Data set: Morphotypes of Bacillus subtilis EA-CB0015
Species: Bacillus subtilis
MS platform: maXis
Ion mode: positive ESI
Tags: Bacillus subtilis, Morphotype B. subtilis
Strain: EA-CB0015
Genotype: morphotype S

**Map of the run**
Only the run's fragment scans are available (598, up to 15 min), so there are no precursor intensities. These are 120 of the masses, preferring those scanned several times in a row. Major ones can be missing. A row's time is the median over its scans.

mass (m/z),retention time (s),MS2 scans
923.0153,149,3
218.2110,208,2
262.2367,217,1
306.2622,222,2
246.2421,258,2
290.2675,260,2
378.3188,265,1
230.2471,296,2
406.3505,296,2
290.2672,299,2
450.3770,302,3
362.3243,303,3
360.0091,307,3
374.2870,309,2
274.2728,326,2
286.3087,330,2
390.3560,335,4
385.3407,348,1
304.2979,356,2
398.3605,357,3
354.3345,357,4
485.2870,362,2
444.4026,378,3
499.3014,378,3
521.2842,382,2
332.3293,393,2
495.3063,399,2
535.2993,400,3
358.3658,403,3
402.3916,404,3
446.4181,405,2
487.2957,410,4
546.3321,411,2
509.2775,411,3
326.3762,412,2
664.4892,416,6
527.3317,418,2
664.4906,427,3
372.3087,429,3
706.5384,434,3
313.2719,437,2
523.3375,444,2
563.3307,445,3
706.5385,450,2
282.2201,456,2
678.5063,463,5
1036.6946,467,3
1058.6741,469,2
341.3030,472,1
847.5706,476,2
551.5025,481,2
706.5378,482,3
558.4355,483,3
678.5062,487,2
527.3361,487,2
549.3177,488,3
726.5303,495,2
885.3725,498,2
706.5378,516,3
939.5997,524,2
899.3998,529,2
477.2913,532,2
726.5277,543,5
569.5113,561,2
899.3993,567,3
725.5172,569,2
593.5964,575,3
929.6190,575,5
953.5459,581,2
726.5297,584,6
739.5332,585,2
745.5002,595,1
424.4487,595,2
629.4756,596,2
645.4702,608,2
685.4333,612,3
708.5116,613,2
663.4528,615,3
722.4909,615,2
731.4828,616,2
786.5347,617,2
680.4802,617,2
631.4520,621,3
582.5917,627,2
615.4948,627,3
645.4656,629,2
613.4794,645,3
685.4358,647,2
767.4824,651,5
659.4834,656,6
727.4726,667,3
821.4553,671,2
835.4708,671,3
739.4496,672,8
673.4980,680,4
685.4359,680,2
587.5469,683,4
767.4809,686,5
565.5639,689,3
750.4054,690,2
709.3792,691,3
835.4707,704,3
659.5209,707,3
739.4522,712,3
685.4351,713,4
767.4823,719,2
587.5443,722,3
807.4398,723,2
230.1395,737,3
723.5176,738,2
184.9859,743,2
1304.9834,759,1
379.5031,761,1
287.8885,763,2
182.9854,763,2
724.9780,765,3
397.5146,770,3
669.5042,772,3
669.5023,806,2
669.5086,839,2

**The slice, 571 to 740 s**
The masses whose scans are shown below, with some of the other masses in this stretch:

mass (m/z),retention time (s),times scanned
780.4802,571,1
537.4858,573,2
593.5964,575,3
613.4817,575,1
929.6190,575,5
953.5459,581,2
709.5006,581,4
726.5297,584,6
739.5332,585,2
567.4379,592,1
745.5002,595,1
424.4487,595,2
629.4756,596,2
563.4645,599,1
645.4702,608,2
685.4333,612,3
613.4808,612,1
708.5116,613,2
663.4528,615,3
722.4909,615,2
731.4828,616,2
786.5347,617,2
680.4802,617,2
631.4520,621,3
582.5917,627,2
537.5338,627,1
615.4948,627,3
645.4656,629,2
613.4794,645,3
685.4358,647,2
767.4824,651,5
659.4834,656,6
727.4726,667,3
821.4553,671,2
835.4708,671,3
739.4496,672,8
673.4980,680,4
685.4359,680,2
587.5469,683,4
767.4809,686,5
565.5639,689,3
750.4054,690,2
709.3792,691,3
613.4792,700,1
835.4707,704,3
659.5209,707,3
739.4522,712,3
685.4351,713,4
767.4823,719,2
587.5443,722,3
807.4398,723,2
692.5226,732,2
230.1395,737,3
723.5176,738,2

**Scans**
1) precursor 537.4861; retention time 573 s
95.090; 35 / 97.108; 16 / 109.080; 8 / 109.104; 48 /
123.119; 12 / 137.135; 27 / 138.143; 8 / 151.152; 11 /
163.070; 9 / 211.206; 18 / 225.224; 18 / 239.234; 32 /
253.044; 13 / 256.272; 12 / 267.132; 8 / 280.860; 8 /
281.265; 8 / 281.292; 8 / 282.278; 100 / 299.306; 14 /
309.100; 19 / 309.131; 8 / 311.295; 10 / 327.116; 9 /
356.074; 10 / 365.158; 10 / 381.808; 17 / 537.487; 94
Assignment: Ion formula probably C34H65O4+. Some main peaks are unassigned, so the spectrum may be mixed.

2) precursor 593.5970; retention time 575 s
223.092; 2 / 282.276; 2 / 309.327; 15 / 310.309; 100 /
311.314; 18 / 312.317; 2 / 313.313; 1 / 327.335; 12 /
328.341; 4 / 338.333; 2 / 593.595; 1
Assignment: Likely CCCCCCCCCCCCCCCCCC(=O)NCCNC(=O)CCCCCCCCCCCCCCCCC or a close isomer (C38H76N2O2, [M+H]+). Estimated probability 0.75. Class: Fatty Acyls.
Annotated peaks: 593.595 C38H77N2O2+ (precursor); 327.335 C20H43N2O+; 310.309 C20H40NO+; 309.327 C20H41N2+

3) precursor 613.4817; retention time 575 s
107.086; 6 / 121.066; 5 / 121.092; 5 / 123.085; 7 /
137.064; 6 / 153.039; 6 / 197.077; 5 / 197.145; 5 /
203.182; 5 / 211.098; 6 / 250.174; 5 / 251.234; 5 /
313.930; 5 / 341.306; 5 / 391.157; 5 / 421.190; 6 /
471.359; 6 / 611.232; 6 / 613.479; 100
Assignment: Ion formula probably C37H66NaO5+. This ion alone may not settle the call.

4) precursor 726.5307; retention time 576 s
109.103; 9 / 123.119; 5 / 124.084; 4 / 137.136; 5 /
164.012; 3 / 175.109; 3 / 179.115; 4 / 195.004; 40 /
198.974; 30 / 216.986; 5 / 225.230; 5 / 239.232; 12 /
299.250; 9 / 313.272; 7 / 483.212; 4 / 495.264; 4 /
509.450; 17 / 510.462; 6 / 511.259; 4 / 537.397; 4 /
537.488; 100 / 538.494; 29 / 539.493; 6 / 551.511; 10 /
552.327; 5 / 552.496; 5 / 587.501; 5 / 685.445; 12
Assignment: PG 31:0, C37H73O10P, [M+NH4]+; phosphatidylglycerol (or its isomer BMP) by its class-specific fragments.
Annotated peaks: 537.488 C34H65O4+; 123.119 C9H15+; 109.103 C8H13+

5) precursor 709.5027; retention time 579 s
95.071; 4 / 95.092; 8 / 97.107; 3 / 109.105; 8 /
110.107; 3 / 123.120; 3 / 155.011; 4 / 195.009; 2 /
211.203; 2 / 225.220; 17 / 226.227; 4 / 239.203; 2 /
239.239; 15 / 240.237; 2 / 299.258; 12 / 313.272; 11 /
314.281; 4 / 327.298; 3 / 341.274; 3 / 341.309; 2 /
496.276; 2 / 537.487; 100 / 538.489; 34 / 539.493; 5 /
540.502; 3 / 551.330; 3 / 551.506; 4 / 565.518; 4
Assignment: C37H74O10P+; most likely C37H73O10P as [M+H]+. No structure assigned. Estimated probability 0.95. Class: Glycerophospholipids.
Annotated peaks: 565.518 C36H69O4+; 551.506 C35H67O4+; 537.487 C34H65O4+; 313.272 C19H37O3+; 299.258 C18H35O3+; 239.239 C16H31O+; 225.220 C15H29O+

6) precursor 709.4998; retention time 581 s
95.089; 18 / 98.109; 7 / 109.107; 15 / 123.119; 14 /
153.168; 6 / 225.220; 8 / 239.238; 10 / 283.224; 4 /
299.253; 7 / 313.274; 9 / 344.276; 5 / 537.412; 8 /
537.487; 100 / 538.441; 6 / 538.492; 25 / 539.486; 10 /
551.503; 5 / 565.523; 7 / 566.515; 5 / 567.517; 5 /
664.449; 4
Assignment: C37H74O10P+; most likely C37H73O10P as [M+H]+. No structure assigned. Estimated probability 0.95. Class: Glycerophospholipids.
Annotated peaks: 565.523 C36H69O4+; 551.503 C35H67O4+; 537.487 C34H65O4+; 313.274 C19H37O3+; 239.238 C16H31O+

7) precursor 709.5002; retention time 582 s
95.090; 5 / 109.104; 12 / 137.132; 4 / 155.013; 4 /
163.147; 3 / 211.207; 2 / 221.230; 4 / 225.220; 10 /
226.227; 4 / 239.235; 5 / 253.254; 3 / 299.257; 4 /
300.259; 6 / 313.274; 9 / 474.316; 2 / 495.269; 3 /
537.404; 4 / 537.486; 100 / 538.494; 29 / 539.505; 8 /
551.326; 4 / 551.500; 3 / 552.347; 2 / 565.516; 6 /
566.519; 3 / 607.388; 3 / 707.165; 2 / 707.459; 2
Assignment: C37H74O10P+; most likely C37H73O10P as [M+H]+. No structure assigned. Estimated probability 0.86. Class: Glycerophospholipids.
Annotated peaks: 539.505 C34H67O4+; 537.486 C34H65O4+; 313.274 C19H37O3+; 299.257 C18H35O3+

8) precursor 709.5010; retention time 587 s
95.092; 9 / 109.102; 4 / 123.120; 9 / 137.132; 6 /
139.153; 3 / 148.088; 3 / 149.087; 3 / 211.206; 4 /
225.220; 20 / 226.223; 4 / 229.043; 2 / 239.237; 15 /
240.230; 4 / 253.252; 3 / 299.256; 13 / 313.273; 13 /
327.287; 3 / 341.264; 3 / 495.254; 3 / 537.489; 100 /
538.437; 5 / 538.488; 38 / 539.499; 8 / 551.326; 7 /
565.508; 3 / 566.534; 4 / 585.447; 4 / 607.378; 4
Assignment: C37H74O10P+; most likely C37H73O10P as [M+H]+. No structure assigned. Estimated probability 0.93. Class: Glycerophospholipids.
Annotated peaks: 537.489 C34H65O4+; 313.273 C19H37O3+; 239.237 C16H31O+; 225.220 C15H29O+; 211.206 C14H27O+; 137.132 C10H17+; 109.102 C8H13+

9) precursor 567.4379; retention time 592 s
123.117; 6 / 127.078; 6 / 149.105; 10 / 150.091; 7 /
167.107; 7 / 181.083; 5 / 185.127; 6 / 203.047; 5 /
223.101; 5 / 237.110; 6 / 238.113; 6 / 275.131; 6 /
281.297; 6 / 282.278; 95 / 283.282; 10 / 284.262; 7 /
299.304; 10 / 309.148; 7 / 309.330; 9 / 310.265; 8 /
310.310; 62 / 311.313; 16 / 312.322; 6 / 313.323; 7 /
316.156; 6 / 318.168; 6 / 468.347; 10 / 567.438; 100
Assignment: Fragments with one fitting formula: 123.117 C9H15+. No formula scored well. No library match.

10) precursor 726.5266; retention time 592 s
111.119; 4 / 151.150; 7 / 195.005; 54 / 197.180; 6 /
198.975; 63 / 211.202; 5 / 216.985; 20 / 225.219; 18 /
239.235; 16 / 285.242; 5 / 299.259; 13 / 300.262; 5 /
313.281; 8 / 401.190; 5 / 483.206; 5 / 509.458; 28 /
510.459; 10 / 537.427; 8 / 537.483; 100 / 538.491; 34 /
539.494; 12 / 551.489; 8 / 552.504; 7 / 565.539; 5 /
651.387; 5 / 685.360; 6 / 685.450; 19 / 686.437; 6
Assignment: C37H77NO10P+; most likely C37H73O10P as [M+NH4]+. No structure assigned. Estimated probability 0.75. Class: Glycerophospholipids.
Annotated peaks: 537.427 C29H62O6P+; 509.458 C32H61O4+; 299.259 C18H35O3+; 285.242 C17H33O3+; 195.005 C5H8O6P+

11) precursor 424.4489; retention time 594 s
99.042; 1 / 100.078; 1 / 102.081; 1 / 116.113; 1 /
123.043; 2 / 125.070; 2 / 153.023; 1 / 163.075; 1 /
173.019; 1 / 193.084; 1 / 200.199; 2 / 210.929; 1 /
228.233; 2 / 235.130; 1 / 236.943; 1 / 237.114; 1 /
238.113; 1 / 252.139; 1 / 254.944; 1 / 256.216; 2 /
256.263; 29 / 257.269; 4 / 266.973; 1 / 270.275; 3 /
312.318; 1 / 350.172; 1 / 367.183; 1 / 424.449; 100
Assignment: Likely N-dodecylhexadecanamide, CCCCCCCCCCCCCCCC(=O)NCCCCCCCCCCCC or a close isomer (C28H57NO, [M+H]+). Estimated probability 0.71.
Annotated peaks: 424.449 C28H58NO+ (precursor); 256.263 C16H34NO+; 228.233 C14H30NO+

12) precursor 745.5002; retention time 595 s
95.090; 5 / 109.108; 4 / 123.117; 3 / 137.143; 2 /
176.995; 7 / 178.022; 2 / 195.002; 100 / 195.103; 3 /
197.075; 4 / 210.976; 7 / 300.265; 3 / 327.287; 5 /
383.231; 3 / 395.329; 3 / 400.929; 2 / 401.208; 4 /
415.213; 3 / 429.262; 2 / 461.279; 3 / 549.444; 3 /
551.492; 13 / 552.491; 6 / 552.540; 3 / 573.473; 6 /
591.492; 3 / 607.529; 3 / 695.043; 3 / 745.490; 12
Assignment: Ion formula probably C38H75NaO10P+.
Annotated peaks: 573.473 C33H65O7+; 195.002 C3H9NaO6P+

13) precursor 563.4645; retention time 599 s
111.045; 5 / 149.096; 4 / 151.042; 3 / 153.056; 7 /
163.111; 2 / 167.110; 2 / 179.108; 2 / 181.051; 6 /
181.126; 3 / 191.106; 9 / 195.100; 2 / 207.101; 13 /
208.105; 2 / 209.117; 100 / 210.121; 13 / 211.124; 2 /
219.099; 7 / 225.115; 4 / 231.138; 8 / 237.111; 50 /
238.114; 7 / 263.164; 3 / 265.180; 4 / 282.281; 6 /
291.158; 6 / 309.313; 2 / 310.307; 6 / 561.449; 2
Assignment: C35H63O5+; most likely C35H62O5 as [M+H]+. No structure assigned. This scan alone may not settle the call. Estimated probability 0.90.
Annotated peaks: 291.158 C17H23O4+; 237.111 C13H17O4+; 231.138 C15H19O2+; 225.115 C12H17O4+; 209.117 C12H17O3+; 207.101 C12H15O3+; 191.106 C12H15O2+; 181.051 C9H9O4+; 153.056 C8H9O3+; 149.096 C10H13O+; 111.045 C6H7O2+

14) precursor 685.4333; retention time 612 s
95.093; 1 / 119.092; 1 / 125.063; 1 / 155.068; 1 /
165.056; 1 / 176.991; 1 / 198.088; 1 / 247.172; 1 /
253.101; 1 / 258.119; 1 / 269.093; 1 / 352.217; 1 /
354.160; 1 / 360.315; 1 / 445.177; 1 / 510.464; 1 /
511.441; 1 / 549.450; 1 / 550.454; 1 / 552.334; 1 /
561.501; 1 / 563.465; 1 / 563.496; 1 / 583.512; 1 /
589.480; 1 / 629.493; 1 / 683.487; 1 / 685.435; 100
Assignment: Ion formula probably C42H63NaO4P+. This ion alone may not settle the call.

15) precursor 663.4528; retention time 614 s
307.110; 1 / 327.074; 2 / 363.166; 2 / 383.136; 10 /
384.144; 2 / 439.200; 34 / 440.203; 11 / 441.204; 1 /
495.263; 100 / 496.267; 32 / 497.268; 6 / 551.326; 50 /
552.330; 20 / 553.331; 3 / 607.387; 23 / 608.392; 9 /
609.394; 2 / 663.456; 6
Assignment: Composition C42H64O4P+; not identified further. This scan alone may not settle the call. Estimated probability 0.95.
Annotated peaks: 663.456 C42H64O4P+ (precursor); 551.326 C34H48O4P+; 495.263 C30H40O4P+

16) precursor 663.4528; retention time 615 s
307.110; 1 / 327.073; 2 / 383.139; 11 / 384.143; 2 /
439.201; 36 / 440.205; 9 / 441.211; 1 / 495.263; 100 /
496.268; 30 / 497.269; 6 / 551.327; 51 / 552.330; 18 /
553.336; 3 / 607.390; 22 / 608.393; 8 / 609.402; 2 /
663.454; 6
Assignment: [M+H]+ of Tris(2,4-di-tert-butylphenyl)phosphate (C42H63O4P); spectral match. CC(C)(C)c1ccc(OP(=O)(Oc2ccc(C(C)(C)C)cc2C(C)(C)C)Oc2ccc(C(C)(C)C)cc2C(C)(C)C)c(C(C)(C)C)c1. Belongs to Organic phosphoric acids and derivatives.
Annotated peaks: 663.454 C42H64O4P+ (precursor); 607.390 C38H56O4P+ (C4H8 lost); 551.327 C34H48O4P+; 495.263 C30H40O4P+; 439.201 C26H32O4P+; 383.139 C22H24O4P+

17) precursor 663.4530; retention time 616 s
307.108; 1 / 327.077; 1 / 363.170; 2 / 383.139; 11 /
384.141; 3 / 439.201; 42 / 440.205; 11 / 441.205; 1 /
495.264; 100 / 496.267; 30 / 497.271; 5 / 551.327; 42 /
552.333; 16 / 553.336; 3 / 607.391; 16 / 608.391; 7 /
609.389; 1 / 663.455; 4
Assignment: Tris(2,4-di-tert-butylphenyl)phosphate, C42H63O4P, [M+H]+, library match (level 2). SMILES CC(C)(C)c1cc(C(C)(C)C)ccc1OP(=O)(Oc1ccc(C(C)(C)C)cc1C(C)(C)C)Oc1ccc(C(C)(C)C)cc1C(C)(C)C No standard was run, so an isomer is possible. Class: Organic phosphoric acids and derivatives.
Annotated peaks: 663.455 C42H64O4P+ (precursor); 607.391 C38H56O4P+ (C4H8 lost); 551.327 C34H48O4P+; 495.264 C30H40O4P+; 439.201 C26H32O4P+; 383.139 C22H24O4P+; 327.077 C18H16O4P+

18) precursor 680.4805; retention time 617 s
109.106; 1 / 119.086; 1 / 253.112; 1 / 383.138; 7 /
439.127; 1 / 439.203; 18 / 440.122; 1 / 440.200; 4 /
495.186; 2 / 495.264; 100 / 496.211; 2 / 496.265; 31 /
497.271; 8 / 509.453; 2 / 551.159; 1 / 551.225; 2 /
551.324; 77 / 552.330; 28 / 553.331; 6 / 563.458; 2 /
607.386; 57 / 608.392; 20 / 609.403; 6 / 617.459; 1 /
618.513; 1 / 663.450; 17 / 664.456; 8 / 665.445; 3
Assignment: Elutes with scan 16, and the two masses fit one molecule, C42H63O4P, as [M+H]+ there and [M+NH4]+ here. The ion is then C42H67NO4P+.
Annotated peaks: 664.456 C41H63NO4P+ (CH4 lost); 663.450 C42H64O4P+ (NH3 lost); 495.264 C30H40O4P+; 440.200 C25H31NO4P+; 439.203 C26H32O4P+

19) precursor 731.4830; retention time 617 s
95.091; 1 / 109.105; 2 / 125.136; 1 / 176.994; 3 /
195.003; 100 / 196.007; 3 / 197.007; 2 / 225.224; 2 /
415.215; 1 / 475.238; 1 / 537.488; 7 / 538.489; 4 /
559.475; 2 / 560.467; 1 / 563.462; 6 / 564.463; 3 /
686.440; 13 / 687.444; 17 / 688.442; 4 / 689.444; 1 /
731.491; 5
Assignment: C37H73NaO10P+; most likely C37H73O10P as [M+Na]+. No structure assigned. Estimated probability 0.93. Class: Glycerophospholipids.
Annotated peaks: 731.491 C37H73NaO10P+ (precursor); 195.003 C3H9NaO6P+

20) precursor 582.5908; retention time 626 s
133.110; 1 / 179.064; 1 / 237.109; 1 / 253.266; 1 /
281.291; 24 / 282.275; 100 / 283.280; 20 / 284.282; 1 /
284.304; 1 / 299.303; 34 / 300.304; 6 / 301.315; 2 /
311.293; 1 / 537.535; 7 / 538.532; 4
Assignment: Ion formula probably C36H76N3O2+. This scan alone may not settle the call. Some main peaks are unassigned, so the spectrum may be mixed.

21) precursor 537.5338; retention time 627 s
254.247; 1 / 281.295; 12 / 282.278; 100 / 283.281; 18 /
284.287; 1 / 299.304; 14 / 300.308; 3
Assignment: Tentatively N-[2-(hexadecanoylamino)ethyl]hexadecanamide, CCCCCCCCCCCCCCCC(=O)NCCNC(=O)CCCCCCCCCCCCCCC or a related isomer (C34H68N2O2, [M+H]+). Estimated probability 0.68. Class: Fatty Acyls.
Annotated peaks: 299.304 C18H39N2O+; 282.278 C18H36NO+; 281.295 C18H37N2+

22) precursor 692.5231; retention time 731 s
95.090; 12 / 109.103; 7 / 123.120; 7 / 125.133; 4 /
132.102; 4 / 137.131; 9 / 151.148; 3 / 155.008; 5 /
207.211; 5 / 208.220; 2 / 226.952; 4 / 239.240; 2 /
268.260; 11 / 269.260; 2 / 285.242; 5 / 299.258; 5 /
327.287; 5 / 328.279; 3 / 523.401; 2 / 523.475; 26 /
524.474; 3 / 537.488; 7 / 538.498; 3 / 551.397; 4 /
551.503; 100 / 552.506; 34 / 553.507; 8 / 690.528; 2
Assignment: phosphatidylethanolamine; PE 32:0; C37H74NO8P; [M+H]+.
Annotated peaks: 551.503 C35H67O4+; 537.488 C34H65O4+; 523.475 C33H63O4+; 299.258 C18H35O3+; 285.242 C17H33O3+; 207.211 C15H27+

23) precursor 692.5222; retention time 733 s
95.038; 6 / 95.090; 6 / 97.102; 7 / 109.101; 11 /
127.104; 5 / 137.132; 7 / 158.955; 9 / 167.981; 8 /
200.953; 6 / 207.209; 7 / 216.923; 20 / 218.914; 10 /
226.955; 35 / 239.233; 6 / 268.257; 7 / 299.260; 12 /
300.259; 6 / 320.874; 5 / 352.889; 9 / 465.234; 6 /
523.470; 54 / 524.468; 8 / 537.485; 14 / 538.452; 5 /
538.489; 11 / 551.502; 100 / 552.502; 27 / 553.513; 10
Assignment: phosphatidylethanolamine; PE 32:0; C37H74NO8P; [M+H]+.
Annotated peaks: 552.502 C34H66NO4+; 551.502 C35H67O4+; 524.468 C32H62NO4+; 299.260 C18H35O3+; 137.132 C10H17+; 109.101 C8H13+; 97.102 C7H13+

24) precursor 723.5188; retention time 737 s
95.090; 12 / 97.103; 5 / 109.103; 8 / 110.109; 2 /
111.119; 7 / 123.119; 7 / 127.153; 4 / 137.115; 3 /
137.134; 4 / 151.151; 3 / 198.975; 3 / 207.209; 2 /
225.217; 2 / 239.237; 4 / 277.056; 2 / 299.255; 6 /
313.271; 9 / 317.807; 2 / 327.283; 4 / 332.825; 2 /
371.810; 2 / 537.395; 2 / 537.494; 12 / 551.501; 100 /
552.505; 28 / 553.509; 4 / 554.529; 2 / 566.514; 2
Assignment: Ion formula probably C38H76O10P+.
Annotated peaks: 537.494 C34H65O4+; 239.237 C16H31O+; 137.134 C10H17+

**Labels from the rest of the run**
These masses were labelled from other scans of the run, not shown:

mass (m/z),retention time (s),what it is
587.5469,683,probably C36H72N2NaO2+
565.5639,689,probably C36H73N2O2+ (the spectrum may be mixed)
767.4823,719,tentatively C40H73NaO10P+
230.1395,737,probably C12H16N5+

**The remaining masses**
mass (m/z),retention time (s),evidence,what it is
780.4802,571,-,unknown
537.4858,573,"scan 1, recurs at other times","tentatively C34H65O4+ (the spectrum may be mixed) (perhaps background, or a peak's tail)"
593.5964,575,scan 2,"likely CCCCCCCCCCCCCCCCCC(=O)NCCNC(=O)CCCCCCCCCCCCCCCCC or an isomer, C38H76N2O2 [M+H]+, usually a lab contaminant"
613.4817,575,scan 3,tentatively C37H66NaO5+
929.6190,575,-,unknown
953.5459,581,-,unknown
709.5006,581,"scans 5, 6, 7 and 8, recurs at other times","probably C37H73O10P [M+H]+ (perhaps background, or a peak's tail)"
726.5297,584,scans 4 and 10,"PG 31:0 or its isomer BMP, C37H73O10P [M+NH4]+"
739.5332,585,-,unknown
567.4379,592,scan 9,unknown
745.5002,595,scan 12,tentatively C38H75NaO10P+
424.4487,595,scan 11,"likely N-dodecylhexadecanamide or an isomer, C28H57NO [M+H]+, usually a lab contaminant"
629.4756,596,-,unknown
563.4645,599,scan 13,probably C35H62O5 [M+H]+
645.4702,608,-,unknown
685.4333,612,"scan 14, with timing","probably [M+Na]+ of the molecule that gives 663.4528 (putatively Tris(2,4-di-tert-butylphenyl)phosphate), usually a lab contaminant"
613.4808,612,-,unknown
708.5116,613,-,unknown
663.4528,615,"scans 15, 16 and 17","putatively Tris(2,4-di-tert-butylphenyl)phosphate, C42H63O4P [M+H]+, usually a lab contaminant"
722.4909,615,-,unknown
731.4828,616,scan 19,probably C37H73O10P [M+Na]+
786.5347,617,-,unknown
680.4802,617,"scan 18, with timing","probably [M+NH4]+ of the molecule that gives 663.4528 (putatively Tris(2,4-di-tert-butylphenyl)phosphate), usually a lab contaminant"
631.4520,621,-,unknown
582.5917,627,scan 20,tentatively C36H76N3O2+ (the spectrum may be mixed)
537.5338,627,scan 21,"tentatively N-[2-(hexadecanoylamino)ethyl]hexadecanamide or an isomer, C34H68N2O2 [M+H]+, usually a lab contaminant"
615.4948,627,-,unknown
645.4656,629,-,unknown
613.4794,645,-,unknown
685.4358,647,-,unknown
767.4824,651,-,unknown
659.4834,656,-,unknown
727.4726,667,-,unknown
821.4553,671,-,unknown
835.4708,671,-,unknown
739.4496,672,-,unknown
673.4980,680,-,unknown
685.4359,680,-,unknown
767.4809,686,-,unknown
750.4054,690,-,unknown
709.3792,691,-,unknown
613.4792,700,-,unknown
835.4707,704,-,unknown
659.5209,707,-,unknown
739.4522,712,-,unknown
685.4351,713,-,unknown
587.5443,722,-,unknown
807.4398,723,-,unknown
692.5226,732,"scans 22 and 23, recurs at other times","PE 32:0, C37H74NO8P [M+H]+ (perhaps background, or a peak's tail)"
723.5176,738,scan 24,tentatively C38H76O10P+

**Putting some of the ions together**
- At 615 s, 3 masses probably come from one molecule, putatively Tris(2,4-di-tert-butylphenyl)phosphate (C42H63O4P), usually a lab contaminant: 663.4528 [M+H]+, 685.4333 [M+Na]+ and 680.4802 [M+NH4]+.